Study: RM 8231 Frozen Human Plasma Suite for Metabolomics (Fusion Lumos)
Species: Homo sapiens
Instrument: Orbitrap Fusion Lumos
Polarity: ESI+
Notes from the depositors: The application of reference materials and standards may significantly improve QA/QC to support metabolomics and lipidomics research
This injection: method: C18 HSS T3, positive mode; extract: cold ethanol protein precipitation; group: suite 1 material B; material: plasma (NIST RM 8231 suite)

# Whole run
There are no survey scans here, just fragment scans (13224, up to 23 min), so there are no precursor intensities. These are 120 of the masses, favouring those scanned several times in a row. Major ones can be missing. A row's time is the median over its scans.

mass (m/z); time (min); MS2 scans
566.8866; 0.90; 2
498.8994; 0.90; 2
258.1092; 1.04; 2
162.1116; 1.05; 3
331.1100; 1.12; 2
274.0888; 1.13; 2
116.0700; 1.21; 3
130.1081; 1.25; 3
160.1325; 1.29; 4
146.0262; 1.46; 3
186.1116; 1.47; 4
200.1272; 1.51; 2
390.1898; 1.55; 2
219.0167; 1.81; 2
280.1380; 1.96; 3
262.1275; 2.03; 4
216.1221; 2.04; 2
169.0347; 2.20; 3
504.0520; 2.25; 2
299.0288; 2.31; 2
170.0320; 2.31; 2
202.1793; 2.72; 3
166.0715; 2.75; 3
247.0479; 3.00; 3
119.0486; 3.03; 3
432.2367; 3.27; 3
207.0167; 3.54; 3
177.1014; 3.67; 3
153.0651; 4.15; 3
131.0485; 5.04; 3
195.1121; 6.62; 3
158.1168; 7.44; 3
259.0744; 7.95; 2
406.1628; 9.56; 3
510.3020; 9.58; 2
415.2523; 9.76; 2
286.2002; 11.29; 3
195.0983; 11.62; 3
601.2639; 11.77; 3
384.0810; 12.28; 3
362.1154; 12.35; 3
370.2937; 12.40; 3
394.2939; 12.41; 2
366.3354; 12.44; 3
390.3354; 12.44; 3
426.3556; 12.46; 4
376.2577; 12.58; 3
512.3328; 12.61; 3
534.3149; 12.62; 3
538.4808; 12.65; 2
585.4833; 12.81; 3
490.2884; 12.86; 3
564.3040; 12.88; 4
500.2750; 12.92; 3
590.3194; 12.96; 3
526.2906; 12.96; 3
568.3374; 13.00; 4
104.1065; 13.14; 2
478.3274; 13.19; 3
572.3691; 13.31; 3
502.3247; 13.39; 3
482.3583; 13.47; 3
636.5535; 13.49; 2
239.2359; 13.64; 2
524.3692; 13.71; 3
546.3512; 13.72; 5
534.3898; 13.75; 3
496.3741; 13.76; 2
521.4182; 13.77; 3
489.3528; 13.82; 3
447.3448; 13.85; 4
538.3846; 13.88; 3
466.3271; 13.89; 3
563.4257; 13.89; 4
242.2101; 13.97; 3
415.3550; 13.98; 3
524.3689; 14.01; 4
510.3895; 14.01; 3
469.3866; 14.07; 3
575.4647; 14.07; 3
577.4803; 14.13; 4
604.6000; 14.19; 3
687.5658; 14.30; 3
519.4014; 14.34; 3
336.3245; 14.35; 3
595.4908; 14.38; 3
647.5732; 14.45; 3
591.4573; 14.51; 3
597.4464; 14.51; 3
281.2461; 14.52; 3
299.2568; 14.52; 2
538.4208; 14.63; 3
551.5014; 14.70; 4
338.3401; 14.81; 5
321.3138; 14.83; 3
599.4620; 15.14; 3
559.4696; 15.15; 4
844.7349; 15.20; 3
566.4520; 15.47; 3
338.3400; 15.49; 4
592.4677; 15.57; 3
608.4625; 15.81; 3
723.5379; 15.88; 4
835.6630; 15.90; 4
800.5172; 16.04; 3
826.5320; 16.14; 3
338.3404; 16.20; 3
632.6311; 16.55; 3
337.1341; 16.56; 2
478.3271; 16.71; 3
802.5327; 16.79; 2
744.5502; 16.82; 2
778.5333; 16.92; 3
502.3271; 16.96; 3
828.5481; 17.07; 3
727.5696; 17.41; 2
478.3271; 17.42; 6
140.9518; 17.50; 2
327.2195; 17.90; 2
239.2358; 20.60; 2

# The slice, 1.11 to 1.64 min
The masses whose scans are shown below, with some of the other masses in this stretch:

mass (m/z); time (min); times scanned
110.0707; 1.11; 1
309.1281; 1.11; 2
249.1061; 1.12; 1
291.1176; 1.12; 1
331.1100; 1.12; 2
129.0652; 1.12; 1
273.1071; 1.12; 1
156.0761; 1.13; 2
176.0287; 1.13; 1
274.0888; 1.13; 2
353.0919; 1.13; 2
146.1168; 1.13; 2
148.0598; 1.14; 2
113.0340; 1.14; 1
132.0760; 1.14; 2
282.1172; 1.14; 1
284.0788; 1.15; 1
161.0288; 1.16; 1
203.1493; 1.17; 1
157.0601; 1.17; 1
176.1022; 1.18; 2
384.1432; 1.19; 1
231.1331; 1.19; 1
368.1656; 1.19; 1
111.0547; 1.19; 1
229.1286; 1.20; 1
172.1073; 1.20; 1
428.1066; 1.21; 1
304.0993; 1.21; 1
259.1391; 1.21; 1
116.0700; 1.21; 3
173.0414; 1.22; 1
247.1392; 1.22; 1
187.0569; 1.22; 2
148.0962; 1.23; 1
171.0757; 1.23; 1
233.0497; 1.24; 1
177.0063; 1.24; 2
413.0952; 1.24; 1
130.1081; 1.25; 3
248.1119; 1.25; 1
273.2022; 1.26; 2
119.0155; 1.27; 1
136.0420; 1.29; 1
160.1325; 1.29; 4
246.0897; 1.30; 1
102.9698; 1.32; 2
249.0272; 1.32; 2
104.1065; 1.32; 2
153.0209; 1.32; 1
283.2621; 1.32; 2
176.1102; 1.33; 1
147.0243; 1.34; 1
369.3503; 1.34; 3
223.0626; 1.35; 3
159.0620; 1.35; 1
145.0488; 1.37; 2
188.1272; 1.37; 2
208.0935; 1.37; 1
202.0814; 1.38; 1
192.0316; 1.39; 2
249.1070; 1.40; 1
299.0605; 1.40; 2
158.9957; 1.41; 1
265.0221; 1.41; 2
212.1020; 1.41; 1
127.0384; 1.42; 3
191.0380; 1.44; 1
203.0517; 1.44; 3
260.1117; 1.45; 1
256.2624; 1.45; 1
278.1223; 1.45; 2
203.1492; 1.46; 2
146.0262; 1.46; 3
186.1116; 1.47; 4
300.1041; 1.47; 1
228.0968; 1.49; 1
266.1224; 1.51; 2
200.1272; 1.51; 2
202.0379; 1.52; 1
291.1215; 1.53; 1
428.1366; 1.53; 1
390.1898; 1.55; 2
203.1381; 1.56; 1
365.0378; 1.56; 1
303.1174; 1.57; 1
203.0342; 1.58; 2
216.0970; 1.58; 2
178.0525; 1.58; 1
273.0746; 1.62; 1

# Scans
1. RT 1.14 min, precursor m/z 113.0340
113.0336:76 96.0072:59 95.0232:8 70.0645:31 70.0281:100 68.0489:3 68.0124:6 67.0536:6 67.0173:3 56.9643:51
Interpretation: [M+H]+ of C4H4N2O2; best candidate, uncertain: Uracil, O=c1cc[nH]c(=O)[nH]1. Confidence 0.60. Class: Diazines.
Ranked candidates for C4H4N2O2 [M+H]+: Uracil, O=c1cc[nH]c(=O)[nH]1 (60%); other (40%)
Annotated peaks: 113.0336: C4H5N2O2+ (precursor); 96.0072: C4H2NO2+ (NH3 lost); 95.0232: C4H3N2O+ (H2O lost); 70.0281: C3H4NO+ (HNCO lost); 68.0124: C3H2NO+ (CH3NO lost)

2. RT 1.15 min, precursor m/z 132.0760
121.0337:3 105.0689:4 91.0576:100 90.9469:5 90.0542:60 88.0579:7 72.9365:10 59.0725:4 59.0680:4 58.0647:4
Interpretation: Ion formula C4H10N3O2+; adduct and structure open. Much of the strong signal is not assigned to this ion.

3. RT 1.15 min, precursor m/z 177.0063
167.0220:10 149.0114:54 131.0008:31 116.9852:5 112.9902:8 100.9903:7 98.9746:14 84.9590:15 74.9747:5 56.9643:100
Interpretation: Probably not a sample metabolite as such: calcium adduct ion, CaC4H9O5+. Confidence 0.97.

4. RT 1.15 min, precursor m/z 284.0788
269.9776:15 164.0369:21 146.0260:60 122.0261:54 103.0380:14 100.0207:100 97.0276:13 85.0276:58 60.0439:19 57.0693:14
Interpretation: Likely formula C9H17NO7S ([M+H]+, ion C9H18NO7S+). Confidence 0.92.
Ranked candidates for C9H17NO7S [M+H]+: O=C(O)C1CSC(C(O)C(O)C(O)C(O)CO)N1 (16%); O=C(O)C(CS)NC1OC(CO)C(O)C(O)C1O (4%); O=CC(NC(CS)C(=O)O)C(O)C(O)C(O)CO (4%); other (76%)
Annotated peaks: 164.0369: C5H10NO3S+ (C4H8O4 lost); 146.0260: C5H8NO2S+ (C4H10O5 lost); 122.0261: C3H8NO2S+ (C6H10O5 lost); 103.0380: C4H7O3+ (C5H11NO4S lost); 100.0207: C4H6NS+ (C5H12O7 lost); 97.0276: C5H5O2+; 85.0276: C4H5O2+ (C5H13NO5S lost); 60.0439: C2H6NO+; 57.0693: C4H9+

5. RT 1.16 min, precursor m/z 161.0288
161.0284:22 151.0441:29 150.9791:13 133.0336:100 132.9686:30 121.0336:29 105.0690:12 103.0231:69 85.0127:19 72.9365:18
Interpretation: Mass differences fit CO to 133.0336.

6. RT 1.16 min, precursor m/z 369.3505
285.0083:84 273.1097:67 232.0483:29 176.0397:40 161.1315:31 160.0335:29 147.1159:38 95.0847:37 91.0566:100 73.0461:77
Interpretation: Low-mass fragments fit 161.1315 C12H17+, 147.1159 C11H15+, 95.0847 C7H11+.

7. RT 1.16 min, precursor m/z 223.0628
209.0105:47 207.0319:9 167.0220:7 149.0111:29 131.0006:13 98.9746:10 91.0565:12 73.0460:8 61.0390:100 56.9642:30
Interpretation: No confident match or formula.

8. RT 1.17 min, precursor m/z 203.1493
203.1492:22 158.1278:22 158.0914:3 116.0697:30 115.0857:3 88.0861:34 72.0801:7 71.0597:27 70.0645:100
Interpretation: [M+H]+ of C8H18N4O2; best candidate, uncertain: Symmetric dimethylarginine, CN=C(NC)NCCCC(N)C(=O)O. Confidence 0.52. Class: Carboxylic acids and derivatives.
Ranked candidates for C8H18N4O2 [M+H]+: Symmetric dimethylarginine, CN=C(NC)NCCCC(N)C(=O)O (52%); N,N-dimethylarginine, [H]N=C(NCCCC(N)C(=O)O)N(C)C (12%); other (36%)
Annotated peaks: 203.1492: C8H19N4O2+ (precursor); 158.1278: C7H16N3O+ (CH3NO lost); 116.0697: C5H10NO2+ (C3H9N3 lost); 88.0861: C3H10N3+ (C5H9NO2 lost); 72.0801: C4H10N+ (C4H9N3O2 lost); 71.0597: C3H7N2+ (C5H12N2O2 lost); 70.0645: C4H8N+ (C4H11N3O2 lost)

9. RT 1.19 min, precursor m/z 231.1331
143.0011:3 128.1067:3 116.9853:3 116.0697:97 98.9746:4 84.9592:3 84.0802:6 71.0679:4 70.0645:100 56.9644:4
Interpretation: Ion formula C10H19N2O4+; adduct and structure open. Confidence 1.00. Class: Carboxylic acids and derivatives.
Annotated peaks: 116.0697: C5H10NO2+ (C5H9NO2 lost); 84.0802: C5H10N+ (C5H9NO4 lost); 70.0645: C4H8N+ (C6H11NO4 lost)

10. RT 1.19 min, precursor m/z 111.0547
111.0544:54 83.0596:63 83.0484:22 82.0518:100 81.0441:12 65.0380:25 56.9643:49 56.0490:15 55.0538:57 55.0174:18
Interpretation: Ion formula C5H7N2O+; adduct and structure open. Confidence 1.00. Class: Azoles. May be an in-source fragment.
Annotated peaks: 111.0544: C5H7N2O+ (precursor); 83.0596: C4H7N2+ (CO lost); 81.0441: C4H5N2+ (CH2O lost); 56.0490: C3H6N+ (C2HNO lost); 55.0538: C4H7+ (CN2O lost); 55.0174: C3H3O+ (C2H4N2 lost)

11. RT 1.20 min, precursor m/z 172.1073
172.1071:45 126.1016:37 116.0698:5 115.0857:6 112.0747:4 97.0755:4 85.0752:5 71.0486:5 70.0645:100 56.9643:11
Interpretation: Ion formula C7H14N3O2+; adduct and structure open. Confidence 0.99.
Annotated peaks: 172.1071: C7H14N3O2+ (precursor); 126.1016: C6H12N3+ (CH2O2 lost); 116.0698: C5H10NO2+ (C2H4N2 lost); 115.0857: C5H11N2O+ (C2H3NO lost); 97.0755: C5H9N2+ (C2H5NO2 lost); 85.0752: C4H9N2+ (C3H5NO2 lost); 71.0486: C4H7O+ (C3H7N3O lost); 70.0645: C4H8N+ (C3H6N2O2 lost)

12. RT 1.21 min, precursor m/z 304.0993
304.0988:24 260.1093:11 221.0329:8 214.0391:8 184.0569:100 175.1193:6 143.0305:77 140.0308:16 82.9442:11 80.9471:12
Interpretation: Likely formula C10H19NO8 ([M+Na]+, ion C10H19NNaO8+). Confidence 0.97.
Ranked candidates for C10H19NO8 [M+Na]+: CC(O)C(NC(C=O)C(O)C(O)C(O)CO)C(=O)O (in silico) (21%); other (79%)
Annotated peaks: 304.0988: C10H19NNaO8+ (precursor); 260.1093: C9H19NNaO6+ (CO2 lost); 184.0569: C6H11NNaO4+ (C4H8O4 lost); 143.0305: C4H8NaO4+ (C6H11NO4 lost); 140.0308: C4H7NNaO3+ (C6H12O5 lost)

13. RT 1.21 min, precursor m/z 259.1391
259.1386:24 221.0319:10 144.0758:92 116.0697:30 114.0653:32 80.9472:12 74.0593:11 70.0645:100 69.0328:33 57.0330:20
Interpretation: C10H19N4O4+ fits the precursor's mass; [M+H]+ of C10H18N4O4. Structure not assigned.
Annotated peaks: 259.1386: C10H19N4O4+ (precursor); 144.0758: C5H10N3O2+ (C5H9NO2 lost); 116.0697: C5H10NO2+ (C5H9N3O2 lost); 114.0653: C4H8N3O+ (C6H11NO3 lost); 74.0593: C3H8NO+ (C7H11N3O3 lost); 70.0645: C4H8N+ (C6H11N3O4 lost); 69.0328: C4H5O+ (C6H14N4O3 lost); 57.0330: C3H5O+

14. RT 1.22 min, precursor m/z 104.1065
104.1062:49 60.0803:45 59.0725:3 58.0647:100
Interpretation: [M]+ of C5H14NO; a weak lead is Choline, C[N+](C)(C)CCO or something close to it. Confidence 0.62.
Ranked candidates for C5H14NO [M]+: Choline, C[N+](C)(C)CCO (46%); other (54%)
Annotated peaks: 104.1062: C5H14NO+ (precursor); 60.0803: C3H10N+ (C2H4O lost); 58.0647: C3H8N+ (C2H6O lost)

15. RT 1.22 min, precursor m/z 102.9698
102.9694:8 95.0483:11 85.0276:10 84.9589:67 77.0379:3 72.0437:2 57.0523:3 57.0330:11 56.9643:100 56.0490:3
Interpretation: Probably not a sample metabolite as such: calcium adduct ion, CaCH3O3+. Confidence 0.91.

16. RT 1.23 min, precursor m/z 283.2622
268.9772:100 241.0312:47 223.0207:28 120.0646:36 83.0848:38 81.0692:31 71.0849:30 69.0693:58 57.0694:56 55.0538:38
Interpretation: Ion formula C18H35O2+; adduct and structure open.

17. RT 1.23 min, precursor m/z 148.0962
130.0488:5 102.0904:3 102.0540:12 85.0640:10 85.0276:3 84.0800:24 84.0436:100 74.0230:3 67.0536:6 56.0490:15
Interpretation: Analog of 3-hydroxypropionyl lysine (NCCCCC(NC(=O)CCO)C(=O)O); mass difference -71.0371, -C3H5NO. Likely C6H13NO3, observed as [M+H]+. Treat the relationship as a lead only.
Annotated peaks: 102.0904: C5H12NO+ (CH2O2 lost); 102.0540: C4H8NO2+ (C2H6O lost); 85.0640: C5H9O+ (CH5NO2 lost); 84.0800: C5H10N+ (CH2O2 + H2O lost); 84.0436: C4H6NO+; 56.0490: C3H6N+ (C3H8O3 lost)

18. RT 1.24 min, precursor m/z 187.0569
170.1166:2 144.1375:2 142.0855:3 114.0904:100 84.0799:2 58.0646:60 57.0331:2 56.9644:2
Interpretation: No annotation.

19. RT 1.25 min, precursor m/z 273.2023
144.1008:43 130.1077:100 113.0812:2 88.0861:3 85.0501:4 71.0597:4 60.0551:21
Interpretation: No confident match or formula.

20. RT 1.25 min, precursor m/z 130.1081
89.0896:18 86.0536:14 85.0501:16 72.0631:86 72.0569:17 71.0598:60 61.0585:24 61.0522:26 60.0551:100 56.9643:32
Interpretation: Likely formula C4H11N5 ([M+H]+, ion C4H12N5+).

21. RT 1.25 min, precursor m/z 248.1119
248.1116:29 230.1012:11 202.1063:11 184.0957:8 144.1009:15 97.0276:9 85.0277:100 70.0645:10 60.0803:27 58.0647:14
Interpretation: Level 3: CAR 3:1;O2 | C10H17NO6 | [M+H]+.
Annotated peaks: 248.1116: C10H18NO6+ (precursor); 230.1012: C10H16NO5+ (H2O lost); 202.1063: C9H16NO4+ (CH2O2 lost); 184.0957: C9H14NO3+ (CH2O2 + H2O lost); 144.1009: C7H14NO2+ (C3H4O4 lost); 97.0276: C5H5O2+ (C5H13NO4 lost); 85.0277: C4H5O2+ (C6H13NO4 lost); 70.0645: C4H8N+ (C6H10O6 lost); 60.0803: C3H10N+ (C7H8O6 lost); 58.0647: C3H8N+ (C7H10O6 lost)

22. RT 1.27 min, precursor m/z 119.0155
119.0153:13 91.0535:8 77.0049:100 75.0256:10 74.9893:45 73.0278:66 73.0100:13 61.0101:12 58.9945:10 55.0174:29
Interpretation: Ion formula C4H7O2S+; adduct and structure open. This ion alone may not settle the call. Confidence 0.91.
Annotated peaks: 119.0153: C4H7O2S+ (precursor); 77.0049: C2H5OS+ (C2H2O lost); 75.0256: C3H7S+ (CO2 lost); 74.9893: C2H3OS+ (C2H4O lost); 73.0278: C3H5O2+ (CH2S lost); 73.0100: C3H5S+ (CH2O2 lost); 61.0101: C2H5S+ (C2H2O2 lost); 58.9945: C2H3S+ (C2H4O2 lost); 55.0174: C3H3O+ (CH4OS lost)

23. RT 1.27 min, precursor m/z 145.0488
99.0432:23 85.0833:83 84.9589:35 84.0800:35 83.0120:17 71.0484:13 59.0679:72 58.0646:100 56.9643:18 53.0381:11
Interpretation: Mass differences fit CH2O2 to 99.0432, C2H2O3 to 71.0484. Low-mass fragments fit 99.0432 C5H7O2+, 83.0120 C4H3O2+, 71.0484 C4H7O+, 53.0381 C4H5+.

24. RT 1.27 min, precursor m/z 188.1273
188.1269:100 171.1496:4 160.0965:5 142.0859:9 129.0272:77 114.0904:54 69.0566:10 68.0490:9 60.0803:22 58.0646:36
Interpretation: Ion formula C9H18NO3+; adduct and structure open. Confidence 0.99.
Annotated peaks: 188.1269: C9H18NO3+ (precursor); 160.0965: C7H14NO3+ (C2H4 lost); 142.0859: C7H12NO2+ (C2H6O lost); 114.0904: C6H12NO+ (C3H6O2 lost); 68.0490: C4H6N+ (C5H12O3 lost); 60.0803: C3H10N+ (C6H8O3 lost); 58.0646: C3H8N+ (C6H10O3 lost)

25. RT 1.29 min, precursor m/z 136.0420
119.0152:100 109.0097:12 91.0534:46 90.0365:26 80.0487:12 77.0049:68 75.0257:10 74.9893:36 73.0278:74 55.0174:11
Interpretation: [M+H]+ of C4H9NO2S; best candidate, uncertain: Methylcysteine, CSCC(N)C(=O)O. Confidence 0.59. Class: Carboxylic acids and derivatives.
Ranked candidates for C4H9NO2S [M+H]+: Methylcysteine, CSCC(N)C(=O)O (59%); other (41%)
Annotated peaks: 119.0152: C4H7O2S+ (NH3 lost); 90.0365: C3H8NS+ (CH2O2 lost); 77.0049: C2H5OS+ (C2H5NO lost); 75.0257: C3H7S+ (CH3NO2 lost); 74.9893: C2H3OS+ (C2H7NO lost); 73.0278: C3H5O2+ (CH5NS lost); 55.0174: C3H3O+

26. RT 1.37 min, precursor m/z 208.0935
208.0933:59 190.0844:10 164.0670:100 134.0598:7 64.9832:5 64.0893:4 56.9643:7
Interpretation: Ion formula C9H15NNaO3+; adduct and structure open. Confidence 0.94.
Annotated peaks: 208.0933: C9H15NNaO3+ (precursor); 164.0670: C7H11NNaO2+ (C2H4O lost); 134.0598: C8H8NO+

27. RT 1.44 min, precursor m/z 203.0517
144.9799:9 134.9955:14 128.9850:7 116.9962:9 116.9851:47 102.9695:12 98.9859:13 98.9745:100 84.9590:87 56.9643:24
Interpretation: Tentative composition C6H12NaO6+. This ion alone may not settle the call. Much of the strong signal is not assigned to this ion.

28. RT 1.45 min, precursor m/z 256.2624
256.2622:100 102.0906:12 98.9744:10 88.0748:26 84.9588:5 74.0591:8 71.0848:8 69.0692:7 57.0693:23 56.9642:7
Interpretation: Likely Palmitamide, CCCCCCCCCCCCCCCC(N)=O or a close isomer (C16H33NO, [M+H]+). Confidence 0.84. Class: Fatty Acyls.
Annotated peaks: 256.2622: C16H34NO+ (precursor); 102.0906: C5H12NO+ (C11H22 lost); 88.0748: C4H10NO+ (C12H24 lost); 74.0591: C3H8NO+ (C13H26 lost); 71.0848: C5H11+ (C11H23NO lost); 69.0692: C5H9+ (C11H25NO lost); 57.0693: C4H9+ (C12H25NO lost)

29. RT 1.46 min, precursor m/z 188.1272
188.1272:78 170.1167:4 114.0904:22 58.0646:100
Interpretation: Ion formula C9H18NO3+; adduct and structure open. Confidence 0.99.
Annotated peaks: 188.1272: C9H18NO3+ (precursor); 114.0904: C6H12NO+ (C3H6O2 lost); 58.0646: C3H8N+ (C6H10O3 lost)

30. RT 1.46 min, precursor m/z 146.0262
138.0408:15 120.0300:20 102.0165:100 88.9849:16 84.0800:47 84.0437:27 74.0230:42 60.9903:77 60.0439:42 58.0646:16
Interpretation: Ion formula C5H8NO2S+; adduct and structure open. A better scan would help confirm this. Much of the strong signal is not assigned to this ion.

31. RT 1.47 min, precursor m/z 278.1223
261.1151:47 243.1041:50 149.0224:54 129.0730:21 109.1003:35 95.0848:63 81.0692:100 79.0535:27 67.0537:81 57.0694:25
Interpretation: Likely formula C11H19NO7 ([M+H]+, ion C11H20NO7+). A better scan would help confirm this. Confidence 0.93.
Ranked candidates for C11H19NO7 [M+H]+: O=C(O)C1CCCN1CC1(O)OCC(O)C(O)C1O (8%); N-(1-Deoxy-1-fructosyl)proline, O=C(O)C1CCCN1CC1(O)OC(CO)C(O)C1O (7%); O=C(O)C1CCCN1C1C(O)OC(CO)C(O)C1O (3%); O=CC(O)C(O)C(O)C(O)CN1CCCC1C(=O)O (in silico) (3%); other (79%)
Annotated peaks: 149.0224: C8H5O3+; 109.1003: C8H13+ (C3H7NO7 lost); 95.0848: C7H11+ (C4H9NO7 lost); 81.0692: C6H9+ (C5H11NO7 lost); 79.0535: C6H7+ (C5H13NO7 lost); 67.0537: C5H7+; 57.0694: C4H9+

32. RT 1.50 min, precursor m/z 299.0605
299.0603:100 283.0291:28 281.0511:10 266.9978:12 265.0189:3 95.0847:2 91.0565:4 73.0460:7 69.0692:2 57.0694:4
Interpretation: Low-mass fragments fit 95.0847 C7H11+, 69.0692 C5H9+, 57.0694 C4H9+.

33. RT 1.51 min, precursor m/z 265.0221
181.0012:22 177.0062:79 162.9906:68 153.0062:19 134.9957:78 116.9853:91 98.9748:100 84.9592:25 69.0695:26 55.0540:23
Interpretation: Probably not a sample metabolite as such: calcium adduct ion, CaC7H13O8+. A better scan would help confirm this. Confidence 0.90.

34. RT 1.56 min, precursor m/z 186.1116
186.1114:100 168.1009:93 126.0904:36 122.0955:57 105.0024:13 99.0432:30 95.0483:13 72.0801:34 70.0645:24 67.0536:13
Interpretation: Ion formula C9H16NO3+; adduct and structure open. Confidence 0.99.
Annotated peaks: 186.1114: C9H16NO3+ (precursor); 168.1009: C9H14NO2+ (H2O lost); 126.0904: C7H12NO+ (C2H4O2 lost); 122.0955: C8H12N+ (CH2O2 + H2O lost); 99.0432: C5H7O2+ (C4H9NO lost); 95.0483: C6H7O+ (C3H9NO2 lost); 72.0801: C4H10N+ (C5H6O3 lost); 70.0645: C4H8N+ (C5H8O3 lost); 67.0536: C5H7+ (C4H9NO3 lost)

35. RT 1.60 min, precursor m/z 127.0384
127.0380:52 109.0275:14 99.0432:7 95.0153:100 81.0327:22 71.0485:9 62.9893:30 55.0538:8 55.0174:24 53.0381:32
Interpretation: Ion formula C6H7O3+; adduct and structure open.

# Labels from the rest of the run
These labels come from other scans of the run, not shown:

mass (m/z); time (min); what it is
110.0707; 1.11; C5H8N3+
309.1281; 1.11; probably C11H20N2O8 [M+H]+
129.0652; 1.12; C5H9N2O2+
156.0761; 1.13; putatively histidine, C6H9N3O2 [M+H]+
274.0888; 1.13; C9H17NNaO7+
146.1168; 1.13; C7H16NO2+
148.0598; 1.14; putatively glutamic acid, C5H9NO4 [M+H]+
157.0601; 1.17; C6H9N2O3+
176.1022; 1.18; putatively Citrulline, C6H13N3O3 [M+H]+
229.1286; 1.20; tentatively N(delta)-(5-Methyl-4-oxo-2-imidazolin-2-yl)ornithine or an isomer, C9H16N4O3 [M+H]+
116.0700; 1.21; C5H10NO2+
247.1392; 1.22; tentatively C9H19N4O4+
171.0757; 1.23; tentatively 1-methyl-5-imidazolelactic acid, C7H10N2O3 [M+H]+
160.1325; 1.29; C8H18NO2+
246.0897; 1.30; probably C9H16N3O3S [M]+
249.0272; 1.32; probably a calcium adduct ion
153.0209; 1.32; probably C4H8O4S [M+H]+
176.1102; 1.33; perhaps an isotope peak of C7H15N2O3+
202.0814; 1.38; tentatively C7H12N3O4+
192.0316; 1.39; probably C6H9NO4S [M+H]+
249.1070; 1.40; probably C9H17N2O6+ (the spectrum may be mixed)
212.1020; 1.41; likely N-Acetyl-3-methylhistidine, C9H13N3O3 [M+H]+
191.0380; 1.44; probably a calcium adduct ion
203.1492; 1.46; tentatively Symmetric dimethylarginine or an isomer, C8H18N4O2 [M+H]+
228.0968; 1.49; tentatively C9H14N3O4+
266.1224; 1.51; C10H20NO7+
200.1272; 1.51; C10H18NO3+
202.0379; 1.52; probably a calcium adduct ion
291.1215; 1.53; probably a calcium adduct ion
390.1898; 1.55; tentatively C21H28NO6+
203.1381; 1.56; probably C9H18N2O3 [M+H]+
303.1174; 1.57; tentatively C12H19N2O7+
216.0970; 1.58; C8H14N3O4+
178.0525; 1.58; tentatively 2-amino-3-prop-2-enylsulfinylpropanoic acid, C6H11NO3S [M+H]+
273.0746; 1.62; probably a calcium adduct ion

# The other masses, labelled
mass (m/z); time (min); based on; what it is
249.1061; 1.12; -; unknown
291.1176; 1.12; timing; probably [M+H-H2O]+ of the molecule that gives 309.1281 (C11H20N2O8)
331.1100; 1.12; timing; probably [M+Na]+ of the molecule that gives 309.1281 (C11H20N2O8)
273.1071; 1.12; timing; probably [M+H-2H2O]+ of the molecule that gives 309.1281 (C11H20N2O8)
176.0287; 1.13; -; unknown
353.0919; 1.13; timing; probably [M+2Na-H]+ of the molecule that gives 309.1281 (C11H20N2O8)
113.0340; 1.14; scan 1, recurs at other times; tentatively Uracil, C4H4N2O2 [M+H]+ (perhaps background, or a peak's tail)
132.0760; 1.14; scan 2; probably C4H10N3O2+ (the spectrum may be mixed)
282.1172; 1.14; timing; probably [M+H]+ of the molecule that gives 304.0993 (C10H19NO8)
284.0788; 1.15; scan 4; probably C9H17NO7S [M+H]+
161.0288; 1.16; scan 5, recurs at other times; unknown (perhaps background, or a peak's tail)
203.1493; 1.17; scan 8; tentatively Symmetric dimethylarginine, C8H18N4O2 [M+H]+
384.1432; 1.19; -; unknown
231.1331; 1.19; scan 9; C10H19N2O4+
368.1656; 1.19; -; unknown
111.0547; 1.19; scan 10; C5H7N2O+
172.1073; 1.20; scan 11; C7H14N3O2+
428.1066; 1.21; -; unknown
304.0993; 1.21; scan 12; probably C10H19NO8 [M+Na]+
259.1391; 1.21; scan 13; probably C10H18N4O4 [M+H]+
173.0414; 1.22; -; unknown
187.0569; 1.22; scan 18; unknown
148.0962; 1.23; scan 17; probably C6H13NO3 [M+H]+
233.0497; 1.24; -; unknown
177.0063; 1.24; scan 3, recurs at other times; probably a calcium adduct ion (perhaps background, or a peak's tail)
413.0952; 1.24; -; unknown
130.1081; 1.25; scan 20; probably C4H11N5 [M+H]+
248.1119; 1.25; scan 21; CAR 3:1;O2, C10H17NO6 [M+H]+
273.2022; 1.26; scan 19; unknown
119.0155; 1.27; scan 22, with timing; probably [M+H-NH3]+ of the molecule that gives 136.0420 (tentatively Methylcysteine)
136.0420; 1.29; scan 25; tentatively Methylcysteine, C4H9NO2S [M+H]+
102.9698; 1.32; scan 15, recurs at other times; probably a calcium adduct ion (perhaps background, or a peak's tail)
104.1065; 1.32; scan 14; tentatively Choline or an isomer, C5H14NO [M]+
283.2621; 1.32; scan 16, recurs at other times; probably C18H35O2+ (perhaps background, or a peak's tail)
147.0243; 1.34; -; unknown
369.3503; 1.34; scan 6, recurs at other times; unknown (perhaps background, or a peak's tail)
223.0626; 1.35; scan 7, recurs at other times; unknown (perhaps background, or a peak's tail)
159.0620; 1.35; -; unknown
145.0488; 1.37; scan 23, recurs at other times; unknown (perhaps background, or a peak's tail)
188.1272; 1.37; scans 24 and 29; C9H18NO3+
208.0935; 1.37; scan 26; C9H15NNaO3+
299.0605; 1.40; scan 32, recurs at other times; unknown (perhaps background, or a peak's tail)
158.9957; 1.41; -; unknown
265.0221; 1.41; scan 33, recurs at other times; probably a calcium adduct ion (perhaps background, or a peak's tail)
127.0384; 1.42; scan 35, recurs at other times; probably C6H7O3+ (perhaps background, or a peak's tail)
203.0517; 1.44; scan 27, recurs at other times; tentatively C6H12NaO6+ (the spectrum may be mixed) (perhaps background, or a peak's tail)
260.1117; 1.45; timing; probably [M+H-H2O]+ of the molecule that gives 278.1223 (C11H19NO7)
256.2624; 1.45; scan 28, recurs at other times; likely Palmitamide or an isomer, C16H33NO [M+H]+, usually a lab contaminant (perhaps background, or a peak's tail)
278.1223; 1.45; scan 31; probably C11H19NO7 [M+H]+
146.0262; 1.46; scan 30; probably C5H8NO2S+ (the spectrum may be mixed)
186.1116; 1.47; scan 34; C9H16NO3+
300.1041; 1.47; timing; probably [M+Na]+ of the molecule that gives 278.1223 (C11H19NO7)
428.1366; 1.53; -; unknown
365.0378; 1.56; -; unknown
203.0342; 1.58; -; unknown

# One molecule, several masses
- At 1.11 min, 5 masses probably come from one molecule, C11H20N2O8: 309.1281 [M+H]+, 331.1100 [M+Na]+, 291.1176 [M+H-H2O]+, 273.1071 [M+H-2H2O]+ and 353.0919 [M+2Na-H]+.
- At 1.21 min, 2 masses probably come from one molecule, C10H19NO8: 304.0993 [M+Na]+ and 282.1172 [M+H]+.
- At 1.29 min, 2 masses probably come from one molecule, tentatively Methylcysteine (C4H9NO2S): 136.0420 [M+H]+ and 119.0155 [M+H-NH3]+.
- At 1.45 min, 3 masses probably come from one molecule, C11H19NO7: 278.1223 [M+H]+, 300.1041 [M+Na]+ and 260.1117 [M+H-H2O]+.